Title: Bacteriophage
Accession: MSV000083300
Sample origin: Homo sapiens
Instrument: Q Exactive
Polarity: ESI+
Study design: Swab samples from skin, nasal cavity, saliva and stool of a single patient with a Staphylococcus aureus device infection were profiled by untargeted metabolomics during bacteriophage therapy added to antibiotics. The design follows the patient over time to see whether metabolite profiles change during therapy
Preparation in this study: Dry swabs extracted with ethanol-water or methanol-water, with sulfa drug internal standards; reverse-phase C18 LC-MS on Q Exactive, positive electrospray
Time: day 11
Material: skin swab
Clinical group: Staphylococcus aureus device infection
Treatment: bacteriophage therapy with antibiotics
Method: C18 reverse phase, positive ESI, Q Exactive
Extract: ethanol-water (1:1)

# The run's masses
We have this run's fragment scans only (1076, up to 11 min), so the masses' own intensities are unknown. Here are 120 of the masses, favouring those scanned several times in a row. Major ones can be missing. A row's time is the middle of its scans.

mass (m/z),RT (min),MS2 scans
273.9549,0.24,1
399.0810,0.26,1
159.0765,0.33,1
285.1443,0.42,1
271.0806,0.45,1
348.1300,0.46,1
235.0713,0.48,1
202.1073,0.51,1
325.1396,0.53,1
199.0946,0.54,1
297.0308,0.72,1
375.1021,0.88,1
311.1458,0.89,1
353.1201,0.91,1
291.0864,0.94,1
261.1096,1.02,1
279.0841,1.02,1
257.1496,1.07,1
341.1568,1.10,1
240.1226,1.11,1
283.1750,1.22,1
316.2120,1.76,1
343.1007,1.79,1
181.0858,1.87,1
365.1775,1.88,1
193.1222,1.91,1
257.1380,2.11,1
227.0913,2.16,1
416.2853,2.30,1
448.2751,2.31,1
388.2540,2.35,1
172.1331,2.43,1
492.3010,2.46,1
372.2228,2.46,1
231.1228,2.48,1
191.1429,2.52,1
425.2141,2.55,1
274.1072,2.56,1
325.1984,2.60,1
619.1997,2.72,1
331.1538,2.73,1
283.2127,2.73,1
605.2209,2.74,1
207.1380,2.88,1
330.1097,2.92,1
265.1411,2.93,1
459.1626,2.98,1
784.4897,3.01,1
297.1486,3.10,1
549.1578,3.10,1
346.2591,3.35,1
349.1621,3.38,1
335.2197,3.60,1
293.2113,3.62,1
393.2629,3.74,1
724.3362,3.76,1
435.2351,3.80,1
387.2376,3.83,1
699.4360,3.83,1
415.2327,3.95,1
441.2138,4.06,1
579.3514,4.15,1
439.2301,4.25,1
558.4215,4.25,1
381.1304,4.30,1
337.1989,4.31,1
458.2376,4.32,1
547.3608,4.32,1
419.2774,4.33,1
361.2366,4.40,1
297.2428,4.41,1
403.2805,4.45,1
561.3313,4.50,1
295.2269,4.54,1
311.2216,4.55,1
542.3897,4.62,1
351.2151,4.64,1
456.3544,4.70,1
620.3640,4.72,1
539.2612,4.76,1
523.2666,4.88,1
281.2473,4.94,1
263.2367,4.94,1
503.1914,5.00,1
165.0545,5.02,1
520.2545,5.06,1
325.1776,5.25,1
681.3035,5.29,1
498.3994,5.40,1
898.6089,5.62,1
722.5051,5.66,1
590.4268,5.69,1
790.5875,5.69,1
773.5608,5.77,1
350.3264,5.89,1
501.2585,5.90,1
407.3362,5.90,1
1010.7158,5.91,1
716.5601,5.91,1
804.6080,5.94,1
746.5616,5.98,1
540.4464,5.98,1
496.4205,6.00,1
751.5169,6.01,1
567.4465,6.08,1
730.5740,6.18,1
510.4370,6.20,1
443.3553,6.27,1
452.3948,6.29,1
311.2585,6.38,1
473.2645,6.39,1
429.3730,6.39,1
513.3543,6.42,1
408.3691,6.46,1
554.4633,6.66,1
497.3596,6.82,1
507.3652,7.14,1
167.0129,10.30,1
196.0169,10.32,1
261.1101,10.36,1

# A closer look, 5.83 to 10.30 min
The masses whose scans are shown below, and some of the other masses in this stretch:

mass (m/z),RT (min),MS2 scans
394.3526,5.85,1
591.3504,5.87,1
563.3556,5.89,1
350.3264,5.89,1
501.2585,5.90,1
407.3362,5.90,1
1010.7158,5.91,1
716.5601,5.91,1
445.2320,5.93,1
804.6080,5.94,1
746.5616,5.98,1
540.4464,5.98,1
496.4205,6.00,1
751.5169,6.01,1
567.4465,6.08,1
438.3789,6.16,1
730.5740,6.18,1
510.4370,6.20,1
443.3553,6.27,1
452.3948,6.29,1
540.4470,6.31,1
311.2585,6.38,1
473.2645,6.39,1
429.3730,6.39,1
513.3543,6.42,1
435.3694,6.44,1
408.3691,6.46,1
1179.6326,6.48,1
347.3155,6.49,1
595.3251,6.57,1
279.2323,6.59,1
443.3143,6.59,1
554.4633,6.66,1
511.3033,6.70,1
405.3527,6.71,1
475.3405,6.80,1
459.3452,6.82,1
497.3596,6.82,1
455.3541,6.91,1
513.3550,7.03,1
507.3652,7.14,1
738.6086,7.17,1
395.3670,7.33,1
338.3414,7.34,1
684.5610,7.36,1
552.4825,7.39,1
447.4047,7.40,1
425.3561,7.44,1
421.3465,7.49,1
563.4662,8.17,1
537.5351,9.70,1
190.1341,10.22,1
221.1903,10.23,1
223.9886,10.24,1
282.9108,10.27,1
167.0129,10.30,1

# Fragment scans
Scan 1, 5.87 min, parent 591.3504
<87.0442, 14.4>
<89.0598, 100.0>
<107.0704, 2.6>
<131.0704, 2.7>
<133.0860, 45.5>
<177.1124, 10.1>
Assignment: Small ions: 133.0860 C6H13O3+, 89.0598 C4H9O2+, 87.0442 C4H7O2+. Tentative formulas, best first: C31H52NaO9+, score 0.37.

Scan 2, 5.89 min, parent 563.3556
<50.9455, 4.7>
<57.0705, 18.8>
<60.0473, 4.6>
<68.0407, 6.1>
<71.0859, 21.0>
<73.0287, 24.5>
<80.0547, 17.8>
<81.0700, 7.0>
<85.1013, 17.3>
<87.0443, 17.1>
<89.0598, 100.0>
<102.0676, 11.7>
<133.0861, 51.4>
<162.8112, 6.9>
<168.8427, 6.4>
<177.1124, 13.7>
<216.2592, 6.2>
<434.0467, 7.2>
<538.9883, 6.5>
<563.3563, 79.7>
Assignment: Small ions: 133.0861 C6H13O3+, 89.0598 C4H9O2+, 73.0287 C3H5O2+, 71.0859 C5H11+, 57.0705 C4H9+. Tentative formulas, best first: C30H52NaO8+, score 0.35; C32H51O8+, score 0.12.

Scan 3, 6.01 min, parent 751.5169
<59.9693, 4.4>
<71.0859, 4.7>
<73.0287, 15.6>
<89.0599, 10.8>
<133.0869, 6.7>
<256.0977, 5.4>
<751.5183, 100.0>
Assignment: C37H76NaO13+; most likely C37H76O13 as [M+Na]+. No structure assigned. Estimated probability 0.80. Likely class: Organooxygen compounds. Another ion of the same compound would help confirm this.

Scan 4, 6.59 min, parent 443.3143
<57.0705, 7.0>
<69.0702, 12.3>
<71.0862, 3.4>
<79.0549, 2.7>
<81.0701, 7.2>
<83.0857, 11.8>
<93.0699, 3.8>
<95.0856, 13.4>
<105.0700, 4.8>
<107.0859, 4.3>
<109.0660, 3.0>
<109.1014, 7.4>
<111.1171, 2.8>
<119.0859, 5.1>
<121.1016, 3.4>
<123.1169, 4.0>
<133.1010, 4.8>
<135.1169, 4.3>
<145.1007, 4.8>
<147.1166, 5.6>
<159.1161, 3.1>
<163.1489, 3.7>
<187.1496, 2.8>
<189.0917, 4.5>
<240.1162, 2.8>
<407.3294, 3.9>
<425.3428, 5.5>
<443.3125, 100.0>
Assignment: Small ions: 109.1014 C8H13+, 95.0856 C7H11+, 83.0857 C6H11+, 81.0701 C6H9+, 69.0702 C5H9+. Tentative formulas, best first: C28H43O4+, score 0.37.

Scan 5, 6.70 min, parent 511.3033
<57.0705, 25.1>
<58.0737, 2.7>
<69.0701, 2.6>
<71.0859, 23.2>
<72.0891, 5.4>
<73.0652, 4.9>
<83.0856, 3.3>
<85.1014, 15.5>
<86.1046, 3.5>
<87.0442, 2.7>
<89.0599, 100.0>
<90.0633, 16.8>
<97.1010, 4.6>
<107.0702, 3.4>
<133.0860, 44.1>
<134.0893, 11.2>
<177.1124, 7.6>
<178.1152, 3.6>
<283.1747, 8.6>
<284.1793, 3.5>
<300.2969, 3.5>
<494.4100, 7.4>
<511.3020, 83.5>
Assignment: Small ions: 133.0860 C6H13O3+, 89.0599 C4H9O2+, 85.1014 C6H13+, 71.0859 C5H11+, 57.0705 C4H9+. Tentative formulas, best first: C24H48O9P+, score 0.66. If right, neutral C24H47O9P, [M+H]+.

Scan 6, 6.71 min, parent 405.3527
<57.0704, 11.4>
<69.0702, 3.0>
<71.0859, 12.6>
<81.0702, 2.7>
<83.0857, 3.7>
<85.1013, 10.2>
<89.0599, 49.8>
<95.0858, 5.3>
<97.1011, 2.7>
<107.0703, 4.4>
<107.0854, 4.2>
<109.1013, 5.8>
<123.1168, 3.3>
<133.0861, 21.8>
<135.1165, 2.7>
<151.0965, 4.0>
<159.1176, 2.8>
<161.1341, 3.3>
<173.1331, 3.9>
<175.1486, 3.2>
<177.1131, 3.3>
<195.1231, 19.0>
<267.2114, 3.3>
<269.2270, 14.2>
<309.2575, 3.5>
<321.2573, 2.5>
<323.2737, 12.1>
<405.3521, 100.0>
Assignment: Small ions: 133.0861 C6H13O3+, 89.0599 C4H9O2+, 85.1013 C6H13+, 71.0859 C5H11+, 57.0704 C4H9+.

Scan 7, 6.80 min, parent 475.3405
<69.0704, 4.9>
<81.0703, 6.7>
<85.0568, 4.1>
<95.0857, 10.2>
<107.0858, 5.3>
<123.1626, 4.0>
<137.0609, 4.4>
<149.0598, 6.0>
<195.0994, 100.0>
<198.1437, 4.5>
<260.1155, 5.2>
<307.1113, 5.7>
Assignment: Small ions: 107.0858 C8H11+, 95.0857 C7H11+, 81.0703 C6H9+.

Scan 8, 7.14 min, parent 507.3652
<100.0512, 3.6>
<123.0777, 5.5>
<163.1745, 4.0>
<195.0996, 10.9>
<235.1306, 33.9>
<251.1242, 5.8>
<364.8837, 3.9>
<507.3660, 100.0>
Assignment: Tentative composition C28H52NaO6+. Estimated probability 0.68.

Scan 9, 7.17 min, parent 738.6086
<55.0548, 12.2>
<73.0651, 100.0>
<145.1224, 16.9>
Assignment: Small ions: 145.1224 C8H17O2+, 73.0651 C4H9O+, 55.0548 C4H7+. Tentative formulas, best first: C40H84NO10+, score 0.69.

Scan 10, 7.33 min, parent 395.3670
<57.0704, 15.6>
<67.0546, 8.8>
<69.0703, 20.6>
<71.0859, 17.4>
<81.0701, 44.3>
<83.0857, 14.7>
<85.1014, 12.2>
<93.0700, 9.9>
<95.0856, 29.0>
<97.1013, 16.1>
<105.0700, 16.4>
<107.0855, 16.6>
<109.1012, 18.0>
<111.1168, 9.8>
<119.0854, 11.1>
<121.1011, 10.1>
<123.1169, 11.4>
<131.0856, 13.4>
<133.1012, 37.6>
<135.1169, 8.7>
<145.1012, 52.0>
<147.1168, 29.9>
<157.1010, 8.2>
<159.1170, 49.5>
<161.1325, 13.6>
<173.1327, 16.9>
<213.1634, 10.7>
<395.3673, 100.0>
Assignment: C29H47+; most likely C29H50O2 as [M+H-2H2O]+. No structure assigned. Estimated probability 0.86. Likely class: Steroids and steroid derivatives.

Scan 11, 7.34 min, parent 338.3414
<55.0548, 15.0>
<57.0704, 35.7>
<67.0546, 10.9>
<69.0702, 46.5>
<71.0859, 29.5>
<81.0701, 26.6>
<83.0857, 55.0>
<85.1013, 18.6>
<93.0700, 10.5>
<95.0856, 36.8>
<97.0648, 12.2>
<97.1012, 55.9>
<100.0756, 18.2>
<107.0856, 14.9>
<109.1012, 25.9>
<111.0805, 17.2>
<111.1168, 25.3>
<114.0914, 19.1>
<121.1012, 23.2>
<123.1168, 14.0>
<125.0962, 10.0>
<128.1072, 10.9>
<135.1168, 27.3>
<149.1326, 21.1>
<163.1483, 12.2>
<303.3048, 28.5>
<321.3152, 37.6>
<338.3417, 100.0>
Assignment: Precursor loses NH3 to 321.3152, H2O + NH3 to 303.3048. C22H44NO+; most likely C22H43NO as [M+H]+. No structure assigned. Estimated probability 0.96. Likely class: Fatty Acyls.

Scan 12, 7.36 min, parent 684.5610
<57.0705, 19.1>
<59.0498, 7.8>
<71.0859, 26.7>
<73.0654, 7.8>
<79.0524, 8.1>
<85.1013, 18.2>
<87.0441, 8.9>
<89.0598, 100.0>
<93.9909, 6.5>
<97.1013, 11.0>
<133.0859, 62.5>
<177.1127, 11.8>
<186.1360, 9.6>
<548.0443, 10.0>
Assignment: [M+NH4]+ of C36H74O10; a weak lead is CCCCCCCCCCCCCCCCCCOCCOCCOCCOCCOCCOCCOCCOCCOCCO or something close to it. Estimated probability 0.53. Likely class: Organooxygen compounds.

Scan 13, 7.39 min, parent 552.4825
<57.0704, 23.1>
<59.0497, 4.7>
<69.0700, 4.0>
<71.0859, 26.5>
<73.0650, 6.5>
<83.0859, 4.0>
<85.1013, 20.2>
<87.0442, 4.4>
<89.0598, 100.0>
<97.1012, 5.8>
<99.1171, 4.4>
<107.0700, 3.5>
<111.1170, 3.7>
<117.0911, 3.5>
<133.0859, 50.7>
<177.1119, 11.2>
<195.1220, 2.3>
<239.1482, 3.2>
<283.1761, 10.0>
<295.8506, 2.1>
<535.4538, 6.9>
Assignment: [M+NH4]+ of C30H62O7; a weak lead is CCCCCCCCCCCCCCCCCCOCCOCCOCCOCCOCCOCCO or something close to it. Estimated probability 0.67. Likely class: Organooxygen compounds.

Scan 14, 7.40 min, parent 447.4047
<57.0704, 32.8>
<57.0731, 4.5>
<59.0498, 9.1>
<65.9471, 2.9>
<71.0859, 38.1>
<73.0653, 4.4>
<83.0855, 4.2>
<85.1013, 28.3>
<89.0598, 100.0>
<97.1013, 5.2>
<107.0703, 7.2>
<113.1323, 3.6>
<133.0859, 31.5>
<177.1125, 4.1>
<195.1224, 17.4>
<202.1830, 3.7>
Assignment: [M+H]+ of C26H54O5; a weak lead is 2-[2-[2-(2-octadecoxyethoxy)ethoxy]ethoxy]ethanol, CCCCCCCCCCCCCCCCCCOCCOCCOCCOCCO or something close to it. Estimated probability 0.53. Likely class: Organooxygen compounds.

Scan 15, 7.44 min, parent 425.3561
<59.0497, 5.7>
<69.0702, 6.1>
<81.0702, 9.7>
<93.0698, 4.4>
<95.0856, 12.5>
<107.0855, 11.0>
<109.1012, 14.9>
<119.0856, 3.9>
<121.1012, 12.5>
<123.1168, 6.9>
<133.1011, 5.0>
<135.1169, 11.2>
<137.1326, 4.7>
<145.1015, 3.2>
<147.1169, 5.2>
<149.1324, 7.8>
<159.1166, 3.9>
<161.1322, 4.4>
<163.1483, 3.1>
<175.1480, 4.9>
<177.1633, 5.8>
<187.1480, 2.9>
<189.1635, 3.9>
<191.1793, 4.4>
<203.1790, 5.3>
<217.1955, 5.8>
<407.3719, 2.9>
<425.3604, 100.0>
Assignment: Small ions: 135.1169 C10H15+, 121.1012 C9H13+, 109.1012 C8H13+, 107.0855 C8H11+, 95.0856 C7H11+. Tentative formulas, best first: C25H49N2OS+, score 0.27.

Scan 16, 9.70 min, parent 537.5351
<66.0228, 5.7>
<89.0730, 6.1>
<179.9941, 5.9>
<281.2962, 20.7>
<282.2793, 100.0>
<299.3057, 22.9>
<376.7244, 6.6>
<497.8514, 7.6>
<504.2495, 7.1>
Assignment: Likely N-[2-(hexadecanoylamino)ethyl]hexadecanamide, CCCCCCCCCCCCCCCC(=O)NCCNC(=O)CCCCCCCCCCCCCCC or a close isomer (C34H68N2O2, [M+H]+). Estimated probability 0.71. Likely class: Fatty Acyls.

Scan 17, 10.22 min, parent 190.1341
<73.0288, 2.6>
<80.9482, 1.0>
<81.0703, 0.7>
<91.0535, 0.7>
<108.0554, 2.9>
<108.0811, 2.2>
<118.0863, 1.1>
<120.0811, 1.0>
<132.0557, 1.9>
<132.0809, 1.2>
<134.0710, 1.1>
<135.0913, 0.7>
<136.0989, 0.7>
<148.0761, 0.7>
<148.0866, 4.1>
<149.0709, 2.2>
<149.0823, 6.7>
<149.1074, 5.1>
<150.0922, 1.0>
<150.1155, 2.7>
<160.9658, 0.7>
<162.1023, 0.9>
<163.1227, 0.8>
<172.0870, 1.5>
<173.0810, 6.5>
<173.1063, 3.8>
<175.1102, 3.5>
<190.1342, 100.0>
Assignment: Precursor loses HCN to 163.1227, C2H4 to 162.1023, C3H6 to 148.0866, C4H8 to 134.0710. Tentative composition C11H16N3+. Estimated probability 0.64.

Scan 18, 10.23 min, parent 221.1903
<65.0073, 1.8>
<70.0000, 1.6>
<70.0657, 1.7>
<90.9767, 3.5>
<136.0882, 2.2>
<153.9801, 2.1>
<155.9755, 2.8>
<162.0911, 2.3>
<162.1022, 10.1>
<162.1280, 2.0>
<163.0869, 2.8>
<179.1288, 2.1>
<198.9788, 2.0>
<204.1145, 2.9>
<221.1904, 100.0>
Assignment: Small ions: 162.1280 C11H16N+.

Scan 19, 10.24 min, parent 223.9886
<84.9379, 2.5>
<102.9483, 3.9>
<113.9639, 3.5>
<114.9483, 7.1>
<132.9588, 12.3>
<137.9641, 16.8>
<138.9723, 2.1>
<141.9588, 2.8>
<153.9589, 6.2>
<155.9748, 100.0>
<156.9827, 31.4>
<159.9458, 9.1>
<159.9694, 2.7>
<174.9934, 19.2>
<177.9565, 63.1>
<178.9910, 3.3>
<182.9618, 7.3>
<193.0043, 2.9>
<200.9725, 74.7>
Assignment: Likely inorganic or metal-containing ion. Estimated probability 0.80.

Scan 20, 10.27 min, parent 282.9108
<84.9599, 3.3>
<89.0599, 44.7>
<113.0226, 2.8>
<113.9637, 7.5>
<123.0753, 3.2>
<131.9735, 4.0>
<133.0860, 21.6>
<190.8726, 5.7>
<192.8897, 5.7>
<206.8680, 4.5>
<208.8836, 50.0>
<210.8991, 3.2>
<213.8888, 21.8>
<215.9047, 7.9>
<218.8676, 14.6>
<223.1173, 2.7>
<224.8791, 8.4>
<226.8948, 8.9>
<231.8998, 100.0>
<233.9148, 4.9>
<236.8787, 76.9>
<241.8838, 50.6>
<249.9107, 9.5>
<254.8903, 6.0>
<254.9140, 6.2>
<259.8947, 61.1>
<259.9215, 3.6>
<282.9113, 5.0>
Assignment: Likely inorganic or metal-containing ion. Estimated probability 0.80.

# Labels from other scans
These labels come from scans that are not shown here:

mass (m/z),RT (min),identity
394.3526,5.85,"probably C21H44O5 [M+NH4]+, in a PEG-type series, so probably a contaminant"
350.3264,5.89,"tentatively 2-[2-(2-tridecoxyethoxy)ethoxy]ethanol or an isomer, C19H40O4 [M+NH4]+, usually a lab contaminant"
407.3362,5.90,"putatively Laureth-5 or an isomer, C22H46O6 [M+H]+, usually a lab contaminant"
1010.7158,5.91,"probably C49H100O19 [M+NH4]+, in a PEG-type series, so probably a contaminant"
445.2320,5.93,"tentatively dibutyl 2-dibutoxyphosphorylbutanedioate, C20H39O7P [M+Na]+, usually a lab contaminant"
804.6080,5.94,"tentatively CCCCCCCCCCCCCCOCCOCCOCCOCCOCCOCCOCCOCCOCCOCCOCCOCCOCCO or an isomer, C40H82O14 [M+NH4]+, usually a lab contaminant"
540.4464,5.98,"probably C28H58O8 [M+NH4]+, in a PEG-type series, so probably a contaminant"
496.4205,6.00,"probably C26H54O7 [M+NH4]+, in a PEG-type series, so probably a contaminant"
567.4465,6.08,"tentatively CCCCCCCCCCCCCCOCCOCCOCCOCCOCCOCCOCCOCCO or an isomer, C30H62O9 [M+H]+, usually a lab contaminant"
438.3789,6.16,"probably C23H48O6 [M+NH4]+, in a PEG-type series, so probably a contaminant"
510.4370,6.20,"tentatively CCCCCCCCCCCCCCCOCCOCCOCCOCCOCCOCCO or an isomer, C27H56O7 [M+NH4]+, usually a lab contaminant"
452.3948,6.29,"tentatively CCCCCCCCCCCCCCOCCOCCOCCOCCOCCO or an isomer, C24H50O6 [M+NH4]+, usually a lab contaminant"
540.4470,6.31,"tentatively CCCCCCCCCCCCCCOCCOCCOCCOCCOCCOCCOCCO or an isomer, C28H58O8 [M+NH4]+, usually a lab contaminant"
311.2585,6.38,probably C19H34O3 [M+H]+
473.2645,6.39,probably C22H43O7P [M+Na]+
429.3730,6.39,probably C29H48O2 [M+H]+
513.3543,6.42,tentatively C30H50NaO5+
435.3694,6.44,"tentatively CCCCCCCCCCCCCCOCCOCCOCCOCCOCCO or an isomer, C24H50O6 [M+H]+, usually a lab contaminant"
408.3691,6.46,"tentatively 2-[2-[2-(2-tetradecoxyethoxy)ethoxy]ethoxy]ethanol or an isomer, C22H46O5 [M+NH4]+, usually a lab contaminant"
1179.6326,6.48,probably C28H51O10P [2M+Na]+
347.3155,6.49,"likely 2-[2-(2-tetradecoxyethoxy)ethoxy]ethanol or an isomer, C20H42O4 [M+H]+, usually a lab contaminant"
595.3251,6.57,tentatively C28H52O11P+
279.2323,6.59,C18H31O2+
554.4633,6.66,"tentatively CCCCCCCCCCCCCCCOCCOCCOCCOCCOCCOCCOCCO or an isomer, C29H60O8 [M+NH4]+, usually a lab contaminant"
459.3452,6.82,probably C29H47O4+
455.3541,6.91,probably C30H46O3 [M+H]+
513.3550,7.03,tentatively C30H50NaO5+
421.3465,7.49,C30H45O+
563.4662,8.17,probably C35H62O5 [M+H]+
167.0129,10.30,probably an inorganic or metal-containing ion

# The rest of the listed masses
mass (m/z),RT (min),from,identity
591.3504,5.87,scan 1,unlabelled
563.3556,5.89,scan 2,unlabelled
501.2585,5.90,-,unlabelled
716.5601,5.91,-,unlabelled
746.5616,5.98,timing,probably [M+NH4]+ of the molecule that gives 751.5169 (C37H76O13)
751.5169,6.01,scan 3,probably C37H76O13 [M+Na]+
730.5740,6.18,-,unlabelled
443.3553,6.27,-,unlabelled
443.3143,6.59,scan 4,unlabelled
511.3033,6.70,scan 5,unlabelled
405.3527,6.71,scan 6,unlabelled
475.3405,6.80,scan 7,unlabelled
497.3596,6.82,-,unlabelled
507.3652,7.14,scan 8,tentatively C28H52NaO6+
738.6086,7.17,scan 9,unlabelled
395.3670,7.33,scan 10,probably C29H50O2 [M+H-2H2O]+
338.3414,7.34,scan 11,probably C22H43NO [M+H]+
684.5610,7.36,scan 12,"tentatively CCCCCCCCCCCCCCCCCCOCCOCCOCCOCCOCCOCCOCCOCCOCCO or an isomer, C36H74O10 [M+NH4]+, usually a lab contaminant"
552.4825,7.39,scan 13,"tentatively CCCCCCCCCCCCCCCCCCOCCOCCOCCOCCOCCOCCO or an isomer, C30H62O7 [M+NH4]+, usually a lab contaminant"
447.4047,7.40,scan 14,"tentatively 2-[2-[2-(2-octadecoxyethoxy)ethoxy]ethoxy]ethanol or an isomer, C26H54O5 [M+H]+, usually a lab contaminant"
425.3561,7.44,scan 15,unlabelled
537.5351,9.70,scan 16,"likely N-[2-(hexadecanoylamino)ethyl]hexadecanamide or an isomer, C34H68N2O2 [M+H]+, usually a lab contaminant"
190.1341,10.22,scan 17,tentatively C11H16N3+
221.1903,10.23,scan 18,unlabelled
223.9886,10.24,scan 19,probably an inorganic or metal-containing ion
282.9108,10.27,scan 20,probably an inorganic or metal-containing ion

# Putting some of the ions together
- At 6.01 min, 2 masses probably come from one molecule, C37H76O13: 751.5169 [M+Na]+ and 746.5616 [M+NH4]+.